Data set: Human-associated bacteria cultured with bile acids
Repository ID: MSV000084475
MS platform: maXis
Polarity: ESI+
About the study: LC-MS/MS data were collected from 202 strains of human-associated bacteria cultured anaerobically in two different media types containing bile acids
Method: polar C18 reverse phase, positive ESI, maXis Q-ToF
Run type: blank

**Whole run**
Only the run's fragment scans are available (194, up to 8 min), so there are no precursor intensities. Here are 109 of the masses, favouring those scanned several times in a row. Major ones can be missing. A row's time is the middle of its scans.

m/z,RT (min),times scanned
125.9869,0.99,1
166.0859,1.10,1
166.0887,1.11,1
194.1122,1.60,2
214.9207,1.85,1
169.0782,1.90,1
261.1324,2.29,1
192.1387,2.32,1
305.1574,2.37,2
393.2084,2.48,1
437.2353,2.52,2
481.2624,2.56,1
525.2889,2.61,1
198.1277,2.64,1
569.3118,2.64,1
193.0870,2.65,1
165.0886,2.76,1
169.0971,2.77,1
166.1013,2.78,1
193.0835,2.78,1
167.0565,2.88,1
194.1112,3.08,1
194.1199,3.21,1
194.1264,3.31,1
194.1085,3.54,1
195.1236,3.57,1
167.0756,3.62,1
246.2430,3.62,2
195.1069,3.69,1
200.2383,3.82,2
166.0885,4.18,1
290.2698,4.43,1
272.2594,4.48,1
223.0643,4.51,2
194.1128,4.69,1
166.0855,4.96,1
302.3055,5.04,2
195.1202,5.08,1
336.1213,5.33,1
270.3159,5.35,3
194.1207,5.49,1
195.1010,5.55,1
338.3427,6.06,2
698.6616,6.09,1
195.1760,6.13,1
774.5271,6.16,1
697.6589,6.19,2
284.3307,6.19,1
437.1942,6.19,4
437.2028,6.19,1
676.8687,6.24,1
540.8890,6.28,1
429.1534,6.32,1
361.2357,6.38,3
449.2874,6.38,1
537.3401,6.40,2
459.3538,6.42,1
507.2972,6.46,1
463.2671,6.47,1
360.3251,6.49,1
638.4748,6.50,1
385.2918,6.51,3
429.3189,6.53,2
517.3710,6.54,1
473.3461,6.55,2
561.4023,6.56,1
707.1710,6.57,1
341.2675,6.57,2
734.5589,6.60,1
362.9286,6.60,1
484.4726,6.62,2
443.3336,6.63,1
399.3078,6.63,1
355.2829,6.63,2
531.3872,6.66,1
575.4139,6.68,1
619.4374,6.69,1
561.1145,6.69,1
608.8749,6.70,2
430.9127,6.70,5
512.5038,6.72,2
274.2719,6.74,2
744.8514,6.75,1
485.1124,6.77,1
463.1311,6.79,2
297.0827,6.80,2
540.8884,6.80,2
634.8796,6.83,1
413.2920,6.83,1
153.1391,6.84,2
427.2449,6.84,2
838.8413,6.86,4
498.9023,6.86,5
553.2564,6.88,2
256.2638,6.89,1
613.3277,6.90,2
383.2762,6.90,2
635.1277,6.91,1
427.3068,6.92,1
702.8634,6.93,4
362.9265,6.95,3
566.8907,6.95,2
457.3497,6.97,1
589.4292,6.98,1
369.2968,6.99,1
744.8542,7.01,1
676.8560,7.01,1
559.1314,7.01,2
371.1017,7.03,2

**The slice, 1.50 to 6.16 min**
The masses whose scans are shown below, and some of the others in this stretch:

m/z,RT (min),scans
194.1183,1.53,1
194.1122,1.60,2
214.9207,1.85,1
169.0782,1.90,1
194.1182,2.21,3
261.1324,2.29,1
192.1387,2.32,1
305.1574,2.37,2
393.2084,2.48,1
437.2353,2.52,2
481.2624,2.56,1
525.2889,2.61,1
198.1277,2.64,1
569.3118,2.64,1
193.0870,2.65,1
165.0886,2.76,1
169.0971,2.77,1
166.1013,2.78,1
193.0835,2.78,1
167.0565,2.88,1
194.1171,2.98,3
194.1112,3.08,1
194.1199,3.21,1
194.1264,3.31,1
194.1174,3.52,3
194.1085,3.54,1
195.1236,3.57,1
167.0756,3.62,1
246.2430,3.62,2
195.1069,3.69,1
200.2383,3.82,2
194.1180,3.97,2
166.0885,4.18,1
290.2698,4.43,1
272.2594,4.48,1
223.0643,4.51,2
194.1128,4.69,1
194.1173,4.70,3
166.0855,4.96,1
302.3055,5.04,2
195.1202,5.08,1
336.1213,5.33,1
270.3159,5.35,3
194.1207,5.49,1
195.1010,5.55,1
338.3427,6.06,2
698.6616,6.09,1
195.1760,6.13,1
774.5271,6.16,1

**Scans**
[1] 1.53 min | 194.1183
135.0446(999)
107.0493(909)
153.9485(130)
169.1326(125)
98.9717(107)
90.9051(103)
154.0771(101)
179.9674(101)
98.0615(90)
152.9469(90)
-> Composition C11H16NO2+; not identified further. This scan alone may not settle the call.
Assigned peaks: m/z 135.0446 C8H7O2+ (loss of C3H9N); m/z 107.0493 C7H7O+ (loss of C4H9NO)

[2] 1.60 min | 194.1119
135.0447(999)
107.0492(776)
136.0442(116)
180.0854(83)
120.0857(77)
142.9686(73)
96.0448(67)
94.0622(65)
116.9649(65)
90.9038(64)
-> Not annotated.

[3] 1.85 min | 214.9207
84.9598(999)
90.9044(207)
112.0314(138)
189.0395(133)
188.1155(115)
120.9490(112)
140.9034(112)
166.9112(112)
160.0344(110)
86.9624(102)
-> Reads as inorganic or metal-containing ion.

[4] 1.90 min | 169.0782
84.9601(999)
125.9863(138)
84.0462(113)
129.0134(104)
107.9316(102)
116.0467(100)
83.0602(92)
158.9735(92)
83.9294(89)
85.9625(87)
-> By mass alone: 83.0602 C4H7N2+.

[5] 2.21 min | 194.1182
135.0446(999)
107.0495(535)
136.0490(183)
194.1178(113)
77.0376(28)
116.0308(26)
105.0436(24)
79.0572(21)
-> Composition C11H16NO2+; not identified further. This scan alone may not settle the call.
Assigned peaks: m/z 194.1178 precursor; m/z 135.0446 C8H7O2+ (loss of C3H9N); m/z 107.0495 C7H7O+ (loss of C4H9NO)

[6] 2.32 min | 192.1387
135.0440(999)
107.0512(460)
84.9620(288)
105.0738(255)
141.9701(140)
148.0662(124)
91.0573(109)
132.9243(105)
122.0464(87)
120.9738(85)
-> Best ion formula, uncertain: C12H18NO+. Some main peaks are unassigned, so the spectrum may be mixed.

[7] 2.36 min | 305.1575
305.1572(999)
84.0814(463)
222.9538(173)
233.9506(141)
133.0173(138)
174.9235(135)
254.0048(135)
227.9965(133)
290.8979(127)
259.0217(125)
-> By mass alone: 84.0814 C5H10N+.

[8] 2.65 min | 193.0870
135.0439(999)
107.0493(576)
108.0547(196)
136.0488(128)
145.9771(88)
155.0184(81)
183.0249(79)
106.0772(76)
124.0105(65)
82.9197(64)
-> Composition C11H13O3+; not identified further. This scan alone may not settle the call.
Ranked candidates for C11H12O3 [M+H]+: 0.22 Piperonyl acetone, CC(=O)CCc1ccc2c(c1)OCO2; 0.03 2,2-dimethyl-4H-1,3-benzodioxine-6-carbaldehyde, CC1(C)OCc2cc(C=O)ccc2O1; 0.03 2,2-dimethyl-5-phenyl-1,3-dioxolan-4-one, CC1(C)OC(=O)C(c2ccccc2)O1; 0.72 other
Assigned peaks: m/z 135.0439 C8H7O2+ (loss of C3H6O); m/z 107.0493 C7H7O+ (loss of C4H6O2)

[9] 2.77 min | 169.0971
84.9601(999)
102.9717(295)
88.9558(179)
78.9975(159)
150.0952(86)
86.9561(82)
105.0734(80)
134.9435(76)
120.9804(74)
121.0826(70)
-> Best ion formula, uncertain: C8H13N2O2+. This scan alone may not settle the call. Some main peaks are unassigned, so the spectrum may be mixed.

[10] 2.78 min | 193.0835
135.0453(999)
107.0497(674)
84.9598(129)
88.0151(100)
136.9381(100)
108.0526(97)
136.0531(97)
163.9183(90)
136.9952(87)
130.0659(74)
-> Best ion formula, uncertain: C7H9N6O+. Another ion of the same compound would help confirm this. Some main peaks are unassigned, so the spectrum may be mixed.

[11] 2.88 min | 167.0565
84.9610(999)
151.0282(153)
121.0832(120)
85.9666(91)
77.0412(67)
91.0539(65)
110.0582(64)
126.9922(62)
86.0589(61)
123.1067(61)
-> Best ion formula, uncertain: C6H15OS2+. Another ion of the same compound would help confirm this. Some main peaks are unassigned, so the spectrum may be mixed.

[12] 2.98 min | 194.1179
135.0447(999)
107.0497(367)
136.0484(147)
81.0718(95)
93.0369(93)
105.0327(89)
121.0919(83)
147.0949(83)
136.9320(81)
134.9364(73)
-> Composition C11H16NO2+; not identified further. This scan alone may not settle the call.
Ranked candidates: 0.13 (4-carboxyphenyl)methyl-trimethylazanium, C[N+](C)(C)Cc1ccc(C(=O)O)cc1 as [M]+; 0.03 2-phenyl-2-(trimethylazaniumyl)acetate, C[N+](C)(C)C(C(=O)[O-])c1ccccc1 as [M+H]+; 0.03 C[N+](C)(C)CC(=O)c1ccc(O)cc1 as [M]+ (in silico); 0.81 other
Assigned peaks: m/z 135.0447 C8H7O2+ (loss of C3H9N); m/z 107.0497 C7H7O+ (loss of C4H9NO); m/z 105.0327 C7H5O+ (loss of C4H11NO)

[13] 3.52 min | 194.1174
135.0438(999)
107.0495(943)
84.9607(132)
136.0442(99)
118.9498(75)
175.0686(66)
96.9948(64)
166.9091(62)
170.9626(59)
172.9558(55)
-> Best ion formula, uncertain: C11H16NO2+. This scan alone may not settle the call.
Assigned peaks: m/z 135.0438 C8H7O2+ (loss of C3H9N); m/z 107.0495 C7H7O+ (loss of C4H9NO)

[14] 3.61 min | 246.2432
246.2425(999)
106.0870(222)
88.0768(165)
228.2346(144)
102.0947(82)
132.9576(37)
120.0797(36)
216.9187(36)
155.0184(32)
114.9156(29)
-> Ion C14H32NO2+, likely [M+H]+ of C14H31NO2; structure open.

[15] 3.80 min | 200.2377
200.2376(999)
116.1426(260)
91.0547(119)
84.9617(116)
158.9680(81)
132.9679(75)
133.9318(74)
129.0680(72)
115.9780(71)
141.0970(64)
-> Best ion formula, uncertain: C13H30N+.

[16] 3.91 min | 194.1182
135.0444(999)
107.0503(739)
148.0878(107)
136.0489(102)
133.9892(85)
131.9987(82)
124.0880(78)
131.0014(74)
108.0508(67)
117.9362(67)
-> Composition C11H16NO2+; not identified further. This scan alone may not settle the call.
Ranked candidates for C11H16NO2 [M]+: 0.24 (4-carboxyphenyl)methyl-trimethylazanium, C[N+](C)(C)Cc1ccc(C(=O)O)cc1; 0.76 other
Assigned peaks: m/z 148.0878 C10H12O+•; m/z 135.0444 C8H7O2+ (loss of C3H9N)

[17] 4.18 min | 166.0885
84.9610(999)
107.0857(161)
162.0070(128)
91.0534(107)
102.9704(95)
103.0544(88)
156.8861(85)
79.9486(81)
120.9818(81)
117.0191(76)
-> No confident match or formula.

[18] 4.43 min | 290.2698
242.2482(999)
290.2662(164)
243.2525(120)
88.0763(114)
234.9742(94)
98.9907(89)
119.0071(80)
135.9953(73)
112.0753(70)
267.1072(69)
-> Composition C16H36NO3+; not identified further. This scan alone may not settle the call.
Assigned peaks: m/z 290.2662 precursor; m/z 242.2482 C15H32NO+ (loss of CH4O2); m/z 112.0753 C6H10NO+; m/z 88.0763 C4H10NO+

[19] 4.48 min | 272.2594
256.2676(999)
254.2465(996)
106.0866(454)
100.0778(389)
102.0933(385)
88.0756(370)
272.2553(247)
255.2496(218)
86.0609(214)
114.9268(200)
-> Best ion formula, uncertain: C16H34NO2+. Some main peaks are unassigned, so the spectrum may be mixed.

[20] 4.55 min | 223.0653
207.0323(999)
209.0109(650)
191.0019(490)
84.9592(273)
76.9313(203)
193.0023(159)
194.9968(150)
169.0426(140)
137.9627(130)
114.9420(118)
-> Best ion formula, uncertain: C9H19S3+. This scan alone may not settle the call. Some main peaks are unassigned, so the spectrum may be mixed.

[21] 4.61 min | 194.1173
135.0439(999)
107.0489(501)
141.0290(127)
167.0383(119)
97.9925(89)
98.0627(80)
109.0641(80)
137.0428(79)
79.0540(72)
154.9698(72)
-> Composition C11H16NO2+; not identified further. This scan alone may not settle the call.
Assigned peaks: m/z 135.0439 C8H7O2+ (loss of C3H9N); m/z 109.0641 C7H9O+ (loss of C4H7NO); m/z 107.0489 C7H7O+ (loss of C4H9NO); m/z 79.0540 C6H7+ (loss of C5H9NO2)

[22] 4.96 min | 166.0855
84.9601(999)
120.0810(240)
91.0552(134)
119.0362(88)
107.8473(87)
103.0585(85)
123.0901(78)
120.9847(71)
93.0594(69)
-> Best ion formula, uncertain: C9H12NO2+. Some main peaks are unassigned, so the spectrum may be mixed.

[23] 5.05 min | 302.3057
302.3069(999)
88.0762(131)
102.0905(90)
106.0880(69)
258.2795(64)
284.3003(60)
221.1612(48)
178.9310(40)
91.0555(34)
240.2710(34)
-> Composition C18H40NO2+; not identified further.

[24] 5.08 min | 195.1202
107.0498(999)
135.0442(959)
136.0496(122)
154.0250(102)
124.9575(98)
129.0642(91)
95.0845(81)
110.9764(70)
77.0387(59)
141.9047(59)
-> Composition C11H16NO2+; not identified further. What was isolated is the M+1 isotope of that ion.

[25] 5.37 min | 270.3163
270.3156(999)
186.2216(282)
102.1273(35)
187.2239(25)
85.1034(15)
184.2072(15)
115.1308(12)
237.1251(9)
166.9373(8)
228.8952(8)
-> Composition C18H40N+; not identified further. This scan alone may not settle the call.
Assigned peaks: m/z 270.3156 precursor; m/z 186.2216 C12H28N+ (loss of C6H12); m/z 102.1273 C6H16N+ (loss of C12H24)

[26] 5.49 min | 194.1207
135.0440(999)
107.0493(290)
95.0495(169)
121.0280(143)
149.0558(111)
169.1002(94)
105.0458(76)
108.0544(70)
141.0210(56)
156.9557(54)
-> Unknown.

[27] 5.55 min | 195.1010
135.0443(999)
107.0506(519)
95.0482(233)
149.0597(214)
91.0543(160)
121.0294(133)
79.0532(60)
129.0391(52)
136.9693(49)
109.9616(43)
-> Ion C11H15O3+, likely [M+H]+ of C11H14O3; structure open. This scan alone may not settle the call.
Ranked candidates for C11H14O3 [M+H]+: 0.16 Ethyl 4-ethoxybenzoate, CCOC(=O)c1ccc(OCC)cc1; 0.03 1-(4-ethoxyphenyl)-2-methoxyethanone, CCOc1ccc(C(=O)COC)cc1; 0.81 other
Assigned peaks: m/z 149.0597 C9H9O2+ (loss of C2H6O); m/z 135.0443 C8H7O2+ (loss of C3H8O); m/z 121.0294 C7H5O2+ (loss of C4H10O); m/z 95.0482 C6H7O+ (loss of C5H8O2); m/z 91.0543 C7H7+ (loss of C4H8O3)

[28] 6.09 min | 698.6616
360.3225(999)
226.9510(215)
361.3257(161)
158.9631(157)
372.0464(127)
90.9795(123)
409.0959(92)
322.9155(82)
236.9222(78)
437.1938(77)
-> Best ion formula, uncertain: C43H88NO5+. This scan alone may not settle the call.

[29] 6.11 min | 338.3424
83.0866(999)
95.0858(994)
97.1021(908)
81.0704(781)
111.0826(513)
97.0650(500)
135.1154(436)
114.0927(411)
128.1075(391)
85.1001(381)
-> Composition C22H44NO+; not identified further. Likely class: Fatty Acyls.
Assigned peaks: m/z 128.1075 C7H14NO+; m/z 97.1021 C7H13+; m/z 97.0650 C6H9O+; m/z 95.0858 C7H11+; m/z 81.0704 C6H9+

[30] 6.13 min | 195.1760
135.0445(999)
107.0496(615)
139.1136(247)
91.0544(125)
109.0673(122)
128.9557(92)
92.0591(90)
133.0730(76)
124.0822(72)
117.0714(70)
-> Ion C13H23O+, likely [M+H]+ of C13H22O; structure open. Some main peaks are unassigned, so the spectrum may be mixed.

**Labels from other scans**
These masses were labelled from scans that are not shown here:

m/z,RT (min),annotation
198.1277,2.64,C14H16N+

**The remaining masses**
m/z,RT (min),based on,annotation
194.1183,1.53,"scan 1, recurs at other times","probably C11H16NO2+ (perhaps background, or a peak's tail)"
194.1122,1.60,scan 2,not assigned
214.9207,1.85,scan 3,probably an inorganic or metal-containing ion
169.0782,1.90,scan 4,not assigned
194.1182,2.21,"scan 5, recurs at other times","probably C11H16NO2+ (perhaps background, or a peak's tail)"
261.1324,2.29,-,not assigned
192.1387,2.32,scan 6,tentatively C12H18NO+ (the spectrum may be mixed)
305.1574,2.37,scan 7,not assigned
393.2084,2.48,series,"probably a PEG-type polymer or detergent, one of a series with steps of C2H4O"
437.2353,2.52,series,"probably a PEG-type polymer or detergent, one of a series with steps of C2H4O"
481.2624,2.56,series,"probably a PEG-type polymer or detergent, one of a series with steps of C2H4O"
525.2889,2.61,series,"probably a PEG-type polymer or detergent, one of a series with steps of C2H4O"
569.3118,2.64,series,"probably a PEG-type polymer or detergent, one of a series with steps of C2H4O"
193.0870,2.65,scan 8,probably C11H13O3+
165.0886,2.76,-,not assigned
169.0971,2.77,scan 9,tentatively C8H13N2O2+ (the spectrum may be mixed)
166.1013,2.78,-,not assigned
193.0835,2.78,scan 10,tentatively C7H9N6O+ (the spectrum may be mixed)
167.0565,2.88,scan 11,tentatively C6H15OS2+ (the spectrum may be mixed)
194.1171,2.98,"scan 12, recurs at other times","probably C11H16NO2+ (perhaps background, or a peak's tail)"
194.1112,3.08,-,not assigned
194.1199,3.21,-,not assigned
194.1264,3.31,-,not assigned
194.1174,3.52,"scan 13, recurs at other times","tentatively C11H16NO2+ (perhaps background, or a peak's tail)"
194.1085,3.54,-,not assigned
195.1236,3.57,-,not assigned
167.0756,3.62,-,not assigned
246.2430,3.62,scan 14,probably C14H31NO2 [M+H]+
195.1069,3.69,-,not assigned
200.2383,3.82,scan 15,tentatively C13H30N+
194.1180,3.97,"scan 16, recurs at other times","probably C11H16NO2+ (perhaps background, or a peak's tail)"
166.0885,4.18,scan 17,not assigned
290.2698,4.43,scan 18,probably C16H36NO3+
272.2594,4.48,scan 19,tentatively C16H34NO2+ (the spectrum may be mixed)
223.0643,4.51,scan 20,tentatively C9H19S3+ (the spectrum may be mixed)
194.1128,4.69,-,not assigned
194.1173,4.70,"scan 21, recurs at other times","probably C11H16NO2+ (perhaps background, or a peak's tail)"
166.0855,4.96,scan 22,tentatively C9H12NO2+ (the spectrum may be mixed)
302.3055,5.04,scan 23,probably C18H40NO2+
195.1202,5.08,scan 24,perhaps an isotope peak of C11H16NO2+
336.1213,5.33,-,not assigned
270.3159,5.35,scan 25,probably C18H40N+
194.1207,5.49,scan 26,not assigned
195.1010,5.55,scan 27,probably C11H14O3 [M+H]+
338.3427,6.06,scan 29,C22H44NO+
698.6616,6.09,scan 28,tentatively C43H88NO5+
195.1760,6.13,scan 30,probably C13H22O [M+H]+ (the spectrum may be mixed)
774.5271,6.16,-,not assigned